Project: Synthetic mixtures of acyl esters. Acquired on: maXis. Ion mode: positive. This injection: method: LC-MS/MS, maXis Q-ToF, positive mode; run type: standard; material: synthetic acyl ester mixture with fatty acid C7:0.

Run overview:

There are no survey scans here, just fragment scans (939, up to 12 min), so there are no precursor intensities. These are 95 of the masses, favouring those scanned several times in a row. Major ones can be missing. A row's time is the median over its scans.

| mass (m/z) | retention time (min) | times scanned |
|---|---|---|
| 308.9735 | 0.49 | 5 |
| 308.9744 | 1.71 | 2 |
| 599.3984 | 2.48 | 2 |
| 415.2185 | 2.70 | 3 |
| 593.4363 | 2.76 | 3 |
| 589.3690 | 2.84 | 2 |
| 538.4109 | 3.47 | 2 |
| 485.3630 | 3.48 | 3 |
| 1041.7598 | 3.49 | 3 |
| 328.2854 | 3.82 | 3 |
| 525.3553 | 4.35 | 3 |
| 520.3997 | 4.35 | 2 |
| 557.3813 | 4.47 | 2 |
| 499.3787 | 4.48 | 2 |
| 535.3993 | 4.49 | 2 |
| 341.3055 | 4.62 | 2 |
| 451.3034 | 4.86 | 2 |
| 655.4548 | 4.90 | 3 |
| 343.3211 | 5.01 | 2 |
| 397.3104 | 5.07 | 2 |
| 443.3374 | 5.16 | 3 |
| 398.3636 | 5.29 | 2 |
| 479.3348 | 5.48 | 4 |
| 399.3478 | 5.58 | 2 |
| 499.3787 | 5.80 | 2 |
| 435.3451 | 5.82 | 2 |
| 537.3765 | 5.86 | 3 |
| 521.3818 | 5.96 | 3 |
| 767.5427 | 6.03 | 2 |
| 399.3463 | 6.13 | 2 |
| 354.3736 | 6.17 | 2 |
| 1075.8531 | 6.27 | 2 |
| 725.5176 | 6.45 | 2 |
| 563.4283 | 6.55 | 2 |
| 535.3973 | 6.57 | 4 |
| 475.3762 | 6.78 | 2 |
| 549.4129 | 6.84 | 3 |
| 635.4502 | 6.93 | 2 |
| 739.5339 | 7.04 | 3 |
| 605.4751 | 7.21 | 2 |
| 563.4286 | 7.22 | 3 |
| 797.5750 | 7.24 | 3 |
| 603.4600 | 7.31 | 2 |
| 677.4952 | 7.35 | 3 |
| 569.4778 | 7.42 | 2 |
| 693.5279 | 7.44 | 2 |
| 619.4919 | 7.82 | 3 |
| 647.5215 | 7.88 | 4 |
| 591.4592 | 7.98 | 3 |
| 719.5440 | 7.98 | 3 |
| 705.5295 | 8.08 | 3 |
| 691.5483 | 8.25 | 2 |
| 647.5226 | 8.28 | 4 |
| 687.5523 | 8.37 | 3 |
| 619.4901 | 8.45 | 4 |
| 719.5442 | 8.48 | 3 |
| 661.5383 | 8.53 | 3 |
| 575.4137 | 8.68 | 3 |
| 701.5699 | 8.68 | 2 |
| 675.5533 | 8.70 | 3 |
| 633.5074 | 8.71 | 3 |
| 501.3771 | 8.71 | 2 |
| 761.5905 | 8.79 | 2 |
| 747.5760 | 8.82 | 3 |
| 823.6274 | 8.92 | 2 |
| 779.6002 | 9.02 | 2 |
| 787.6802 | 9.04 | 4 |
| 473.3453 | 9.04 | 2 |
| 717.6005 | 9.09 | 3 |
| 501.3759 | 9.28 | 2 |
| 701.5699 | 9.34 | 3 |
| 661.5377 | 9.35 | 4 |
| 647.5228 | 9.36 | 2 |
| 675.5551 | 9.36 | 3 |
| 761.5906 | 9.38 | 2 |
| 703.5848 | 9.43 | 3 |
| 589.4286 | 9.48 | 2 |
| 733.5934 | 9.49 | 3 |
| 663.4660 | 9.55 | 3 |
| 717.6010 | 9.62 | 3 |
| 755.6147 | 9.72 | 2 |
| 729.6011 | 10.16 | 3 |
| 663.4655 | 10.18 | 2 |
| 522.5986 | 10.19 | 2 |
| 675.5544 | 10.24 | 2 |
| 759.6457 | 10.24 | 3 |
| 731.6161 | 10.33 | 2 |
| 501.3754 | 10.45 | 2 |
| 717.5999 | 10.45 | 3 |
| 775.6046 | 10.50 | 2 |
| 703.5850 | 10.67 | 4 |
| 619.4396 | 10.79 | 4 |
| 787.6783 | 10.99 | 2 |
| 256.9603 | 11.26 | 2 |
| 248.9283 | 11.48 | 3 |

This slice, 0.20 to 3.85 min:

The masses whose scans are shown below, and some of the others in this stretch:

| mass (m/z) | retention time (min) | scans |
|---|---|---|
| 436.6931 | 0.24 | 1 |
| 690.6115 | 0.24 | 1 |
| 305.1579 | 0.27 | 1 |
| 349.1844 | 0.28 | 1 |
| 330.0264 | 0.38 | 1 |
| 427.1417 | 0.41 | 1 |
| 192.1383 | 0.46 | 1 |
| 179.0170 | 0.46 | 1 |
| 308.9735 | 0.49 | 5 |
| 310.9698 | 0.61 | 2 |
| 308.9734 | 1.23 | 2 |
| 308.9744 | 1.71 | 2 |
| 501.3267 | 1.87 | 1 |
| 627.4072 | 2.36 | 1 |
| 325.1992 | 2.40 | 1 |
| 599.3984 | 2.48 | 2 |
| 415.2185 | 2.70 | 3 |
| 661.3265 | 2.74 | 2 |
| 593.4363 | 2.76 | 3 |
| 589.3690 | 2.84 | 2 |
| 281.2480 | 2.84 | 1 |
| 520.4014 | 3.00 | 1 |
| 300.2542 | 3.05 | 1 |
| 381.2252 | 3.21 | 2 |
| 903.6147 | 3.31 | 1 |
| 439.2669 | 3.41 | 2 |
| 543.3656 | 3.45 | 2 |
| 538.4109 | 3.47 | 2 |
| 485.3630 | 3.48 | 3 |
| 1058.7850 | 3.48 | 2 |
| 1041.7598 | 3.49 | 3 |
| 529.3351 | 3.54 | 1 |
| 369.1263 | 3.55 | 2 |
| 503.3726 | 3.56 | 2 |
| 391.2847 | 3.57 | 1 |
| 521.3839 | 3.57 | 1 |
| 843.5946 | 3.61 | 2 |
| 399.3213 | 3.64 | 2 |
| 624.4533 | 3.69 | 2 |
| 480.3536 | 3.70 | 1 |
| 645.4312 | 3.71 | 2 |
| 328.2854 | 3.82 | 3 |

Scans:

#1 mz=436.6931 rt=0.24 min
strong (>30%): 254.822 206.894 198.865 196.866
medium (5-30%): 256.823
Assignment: Likely inorganic or metal-containing ion.

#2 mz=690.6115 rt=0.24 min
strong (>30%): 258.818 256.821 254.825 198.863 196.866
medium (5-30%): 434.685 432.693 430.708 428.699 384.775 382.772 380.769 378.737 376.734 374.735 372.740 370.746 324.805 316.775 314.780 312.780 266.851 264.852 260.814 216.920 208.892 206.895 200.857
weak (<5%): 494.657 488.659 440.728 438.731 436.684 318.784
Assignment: Likely inorganic or metal-containing ion.

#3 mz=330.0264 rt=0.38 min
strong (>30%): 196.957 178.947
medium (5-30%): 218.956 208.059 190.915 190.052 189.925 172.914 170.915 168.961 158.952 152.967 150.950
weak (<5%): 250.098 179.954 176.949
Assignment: Likely inorganic or metal-containing ion.

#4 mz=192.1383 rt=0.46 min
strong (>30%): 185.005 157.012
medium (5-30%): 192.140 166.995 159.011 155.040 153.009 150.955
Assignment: Ion formula probably C12H18NO+. Some main peaks are unassigned, so the spectrum may be mixed.

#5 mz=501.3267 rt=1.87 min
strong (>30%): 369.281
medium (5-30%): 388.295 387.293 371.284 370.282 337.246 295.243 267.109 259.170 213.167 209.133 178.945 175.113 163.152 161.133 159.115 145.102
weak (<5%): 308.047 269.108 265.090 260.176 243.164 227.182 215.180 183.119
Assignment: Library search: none. Formula: undetermined. Fragments with one fitting formula: 161.133 C12H17+, 145.102 C11H13+.

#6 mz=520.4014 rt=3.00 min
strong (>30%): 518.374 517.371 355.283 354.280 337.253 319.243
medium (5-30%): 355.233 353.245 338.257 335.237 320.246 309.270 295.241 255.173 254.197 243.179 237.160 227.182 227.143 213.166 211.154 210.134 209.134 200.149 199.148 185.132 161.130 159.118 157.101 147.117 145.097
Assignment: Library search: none. Formula: undetermined. Fragments with one fitting formula: 147.117 C11H15+, 145.097 C6H13N2O2+.

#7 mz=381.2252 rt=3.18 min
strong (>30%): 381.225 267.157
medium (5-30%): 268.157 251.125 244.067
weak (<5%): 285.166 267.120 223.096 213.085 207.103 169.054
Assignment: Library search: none. Formula: undetermined.

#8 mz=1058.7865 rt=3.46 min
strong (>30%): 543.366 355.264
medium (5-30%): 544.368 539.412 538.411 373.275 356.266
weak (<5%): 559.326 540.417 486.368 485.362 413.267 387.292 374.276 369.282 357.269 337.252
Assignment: Ion formula probably C62H108NO12+. Another ion of the same compound would help confirm this. Some main peaks are unassigned, so the spectrum may be mixed.

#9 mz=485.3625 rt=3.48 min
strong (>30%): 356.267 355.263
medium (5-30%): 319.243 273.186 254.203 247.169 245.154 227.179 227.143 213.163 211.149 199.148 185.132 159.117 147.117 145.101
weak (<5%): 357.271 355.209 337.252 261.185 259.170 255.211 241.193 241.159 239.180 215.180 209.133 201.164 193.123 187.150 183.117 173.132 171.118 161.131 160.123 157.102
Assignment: Ion C31H49O4+, likely [M+H-2H2O]+ of C31H52O6; structure open. Class: Steroids and steroid derivatives.
Peaks:
- 145.101: C11H13+
- 147.117: C11H15+
- 157.102: C12H13+
- 159.117: C12H15+
- 173.132: C13H17+
- 185.132: C14H17+
- 199.148: C15H19+
- 211.149: C16H19+
- 213.163: C16H21+
- 227.143: C16H19O+
- 227.179: C17H23+
- 245.154: C16H21O2+
- 247.169: C16H23O2+
- 255.211: C19H27+
- 259.170: C17H23O2+
- 261.185: C17H25O2+
- 273.186: C18H25O2+
- 355.263: C24H35O2+

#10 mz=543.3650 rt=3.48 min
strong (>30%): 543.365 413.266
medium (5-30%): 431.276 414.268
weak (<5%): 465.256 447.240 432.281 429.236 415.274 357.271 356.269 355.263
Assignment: Ion C31H52NaO6+, likely [M+Na]+ of C31H52O6; structure open. Class: Steroids and steroid derivatives.
Peaks:
- 355.263: C24H35O2+
- 413.266: C24H38NaO4+
- 431.276: C24H40NaO5+
- 543.365: C31H52NaO6+ (precursor)
Possible structures for C31H52O6 [M+Na]+ (probability):
- CCCCCCC(=O)OC1CCC2(C)C(C1)CC(O)C1C2CC(O)C2(C)C(C(C)CCC(=O)O)CCC12 (in silico) 0.13
- none of these 0.87

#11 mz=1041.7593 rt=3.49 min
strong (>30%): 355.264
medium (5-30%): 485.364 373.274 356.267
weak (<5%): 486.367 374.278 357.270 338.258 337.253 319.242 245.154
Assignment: Comes out with scan 9, and the two masses fit one molecule, C31H52O6, as [M+H-2H2O]+ there and [2M+H]+ here. That would make the ion C62H105O12+.
Peaks:
- 355.264: C24H35O2+
- 373.274: C24H37O3+
- 485.364: C31H49O4+
Possible structures for C31H52O6 [2M+H]+ (probability):
- CCCCCCC(=O)OC1CCC2(C)C(C1)CC(O)C1C2CC(O)C2(C)C(C(C)CCC(=O)O)CCC12 (in silico) 0.17
- none of these 0.83

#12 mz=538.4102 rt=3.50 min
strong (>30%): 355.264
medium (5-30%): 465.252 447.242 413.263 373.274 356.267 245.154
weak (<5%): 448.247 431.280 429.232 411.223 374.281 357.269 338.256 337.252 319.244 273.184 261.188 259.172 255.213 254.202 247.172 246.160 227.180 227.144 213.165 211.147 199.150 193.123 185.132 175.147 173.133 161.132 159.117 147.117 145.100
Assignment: Elutes with scan 10, and together they fit one molecule, C31H52O6, as [M+Na]+ there and [M+NH4]+ here. The ion is then C31H56NO6+.

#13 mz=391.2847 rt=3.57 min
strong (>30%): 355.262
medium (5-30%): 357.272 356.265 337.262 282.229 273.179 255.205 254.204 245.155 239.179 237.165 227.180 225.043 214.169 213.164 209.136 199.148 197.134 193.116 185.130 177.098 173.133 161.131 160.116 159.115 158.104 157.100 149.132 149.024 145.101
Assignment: Ion C24H39O4+, likely [M+H]+ of C24H38O4; structure open. Class: Steroids and steroid derivatives.
Peaks:
- 145.101: C11H13+
- 149.024: C8H5O3+
- 149.132: C11H17+
- 173.133: C13H17+
- 197.134: C15H17+
- 199.148: C15H19+
- 213.164: C16H21+
- 227.180: C17H23+
- 254.204: C19H26+•
- 355.262: C24H35O2+ (loss of 2 H2O)

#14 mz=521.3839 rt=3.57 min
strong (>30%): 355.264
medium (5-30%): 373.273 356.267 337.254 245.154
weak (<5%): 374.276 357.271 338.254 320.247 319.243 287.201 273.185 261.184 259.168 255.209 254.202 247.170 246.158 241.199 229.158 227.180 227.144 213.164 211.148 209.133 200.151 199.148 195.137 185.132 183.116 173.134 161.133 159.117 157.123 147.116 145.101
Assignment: Ion C31H53O6+, likely [M+H]+ of C31H52O6; structure open. Some main peaks are unassigned, so the spectrum may be mixed.

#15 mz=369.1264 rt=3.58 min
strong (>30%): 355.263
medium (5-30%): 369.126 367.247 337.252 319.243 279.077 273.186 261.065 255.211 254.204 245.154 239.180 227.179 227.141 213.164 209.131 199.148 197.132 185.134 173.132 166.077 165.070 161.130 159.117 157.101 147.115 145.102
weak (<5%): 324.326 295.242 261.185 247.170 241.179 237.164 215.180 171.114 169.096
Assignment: Ion formula probably C21H22O4P+. A better scan would help confirm this. Some main peaks are unassigned, so the spectrum may be mixed.

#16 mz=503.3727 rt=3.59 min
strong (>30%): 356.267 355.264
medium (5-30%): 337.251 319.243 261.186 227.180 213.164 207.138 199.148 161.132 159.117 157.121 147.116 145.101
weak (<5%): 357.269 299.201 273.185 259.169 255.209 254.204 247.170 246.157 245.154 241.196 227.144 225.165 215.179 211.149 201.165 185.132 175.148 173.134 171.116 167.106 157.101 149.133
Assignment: Appears at about the same time as scan 14, and the two masses fit one molecule, C31H52O6, as [M+H]+ there and [M+H-H2O]+ here. So this ion is probably C31H51O5+.
Peaks:
- 145.101: C11H13+
- 147.116: C11H15+
- 149.133: C11H17+
- 159.117: C12H15+
- 161.132: C12H17+
- 175.148: C13H19+
- 199.148: C15H19+
- 207.138: C13H19O2+
- 213.164: C16H21+
- 227.180: C17H23+
- 245.154: C16H21O2+
- 247.170: C16H23O2+
- 261.186: C17H25O2+
- 355.264: C24H35O2+

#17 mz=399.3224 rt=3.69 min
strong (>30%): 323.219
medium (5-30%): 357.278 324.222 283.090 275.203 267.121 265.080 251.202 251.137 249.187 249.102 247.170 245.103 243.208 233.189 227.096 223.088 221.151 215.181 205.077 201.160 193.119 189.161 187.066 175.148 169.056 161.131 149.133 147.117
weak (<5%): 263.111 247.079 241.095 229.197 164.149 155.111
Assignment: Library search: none. Formula: undetermined. Fragments with one fitting formula: 149.133 C11H17+, 147.117 C11H15+.

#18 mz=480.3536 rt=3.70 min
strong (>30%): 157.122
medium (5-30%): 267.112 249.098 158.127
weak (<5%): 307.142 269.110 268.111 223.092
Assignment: Ion formula probably C24H50NO8+.
Peaks:
- 157.122: C9H17O2+
- 249.098: C10H17O7+

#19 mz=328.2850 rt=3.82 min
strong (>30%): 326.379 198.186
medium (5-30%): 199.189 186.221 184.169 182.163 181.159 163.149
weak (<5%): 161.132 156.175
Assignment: Ion C19H38NO3+, likely [M+H]+ of C19H37NO3; structure open.
Peaks:
- 156.175: C10H22N+
- 163.149: C12H19+
- 181.159: C12H21O+
- 184.169: C11H22NO+
- 186.221: C12H28N+
- 198.186: C12H24NO+

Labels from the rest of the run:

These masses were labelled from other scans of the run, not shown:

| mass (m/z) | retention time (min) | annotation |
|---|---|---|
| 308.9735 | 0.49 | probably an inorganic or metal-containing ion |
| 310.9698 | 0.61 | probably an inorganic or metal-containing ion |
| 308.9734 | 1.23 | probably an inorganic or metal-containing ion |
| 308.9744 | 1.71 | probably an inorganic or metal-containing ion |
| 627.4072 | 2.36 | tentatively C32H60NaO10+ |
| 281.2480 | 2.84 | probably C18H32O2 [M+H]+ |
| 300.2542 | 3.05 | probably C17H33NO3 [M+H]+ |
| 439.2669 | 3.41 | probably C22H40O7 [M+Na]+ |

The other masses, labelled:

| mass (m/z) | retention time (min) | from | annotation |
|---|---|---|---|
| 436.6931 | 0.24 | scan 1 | probably an inorganic or metal-containing ion |
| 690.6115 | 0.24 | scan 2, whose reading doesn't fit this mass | unassigned |
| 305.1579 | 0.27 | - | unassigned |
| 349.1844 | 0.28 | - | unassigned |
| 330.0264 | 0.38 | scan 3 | probably an inorganic or metal-containing ion |
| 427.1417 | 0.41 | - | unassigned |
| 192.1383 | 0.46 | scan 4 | tentatively C12H18NO+ (the spectrum may be mixed) |
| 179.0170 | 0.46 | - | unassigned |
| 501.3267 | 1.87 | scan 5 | unassigned |
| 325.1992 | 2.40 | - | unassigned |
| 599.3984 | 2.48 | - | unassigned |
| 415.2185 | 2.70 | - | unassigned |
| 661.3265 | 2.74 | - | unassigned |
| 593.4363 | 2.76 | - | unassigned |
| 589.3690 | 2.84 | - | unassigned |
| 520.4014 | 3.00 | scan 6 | unassigned |
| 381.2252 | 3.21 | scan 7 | unassigned |
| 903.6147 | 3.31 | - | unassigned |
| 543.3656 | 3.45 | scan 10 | probably C31H52O6 [M+Na]+ |
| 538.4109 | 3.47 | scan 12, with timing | probably [M+NH4]+ of the molecule that gives 543.3656 (C31H52O6) |
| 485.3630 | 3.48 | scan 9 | probably C31H52O6 [M+H-2H2O]+ |
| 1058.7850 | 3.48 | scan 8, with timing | probably [2M+NH4]+ of the molecule that gives 543.3656 (C31H52O6) |
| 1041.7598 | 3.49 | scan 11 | tentatively C62H105O12+ |
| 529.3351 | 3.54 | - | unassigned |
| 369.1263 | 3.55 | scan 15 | tentatively C21H22O4P+ (the spectrum may be mixed) |
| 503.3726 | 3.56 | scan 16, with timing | probably [M+H-H2O]+ of the molecule that gives 521.3839 (C31H52O6) |
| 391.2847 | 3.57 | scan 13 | probably C24H38O4 [M+H]+ |
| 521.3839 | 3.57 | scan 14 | probably C31H52O6 [M+H]+ (the spectrum may be mixed) |
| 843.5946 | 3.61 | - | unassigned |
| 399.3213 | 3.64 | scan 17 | unassigned |
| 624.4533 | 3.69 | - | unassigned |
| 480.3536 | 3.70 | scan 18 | tentatively C24H50NO8+ |
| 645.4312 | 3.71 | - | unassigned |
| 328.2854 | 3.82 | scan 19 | probably C19H37NO3 [M+H]+ |

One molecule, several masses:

- At 3.45 min, 3 masses probably come from one molecule, C31H52O6: 543.3656 [M+Na]+, 538.4109 [M+NH4]+ and 1058.7850 [2M+NH4]+.
- At 3.57 min, 2 masses probably come from one molecule, C31H52O6: 521.3839 [M+H]+ and 503.3726 [M+H-H2O]+.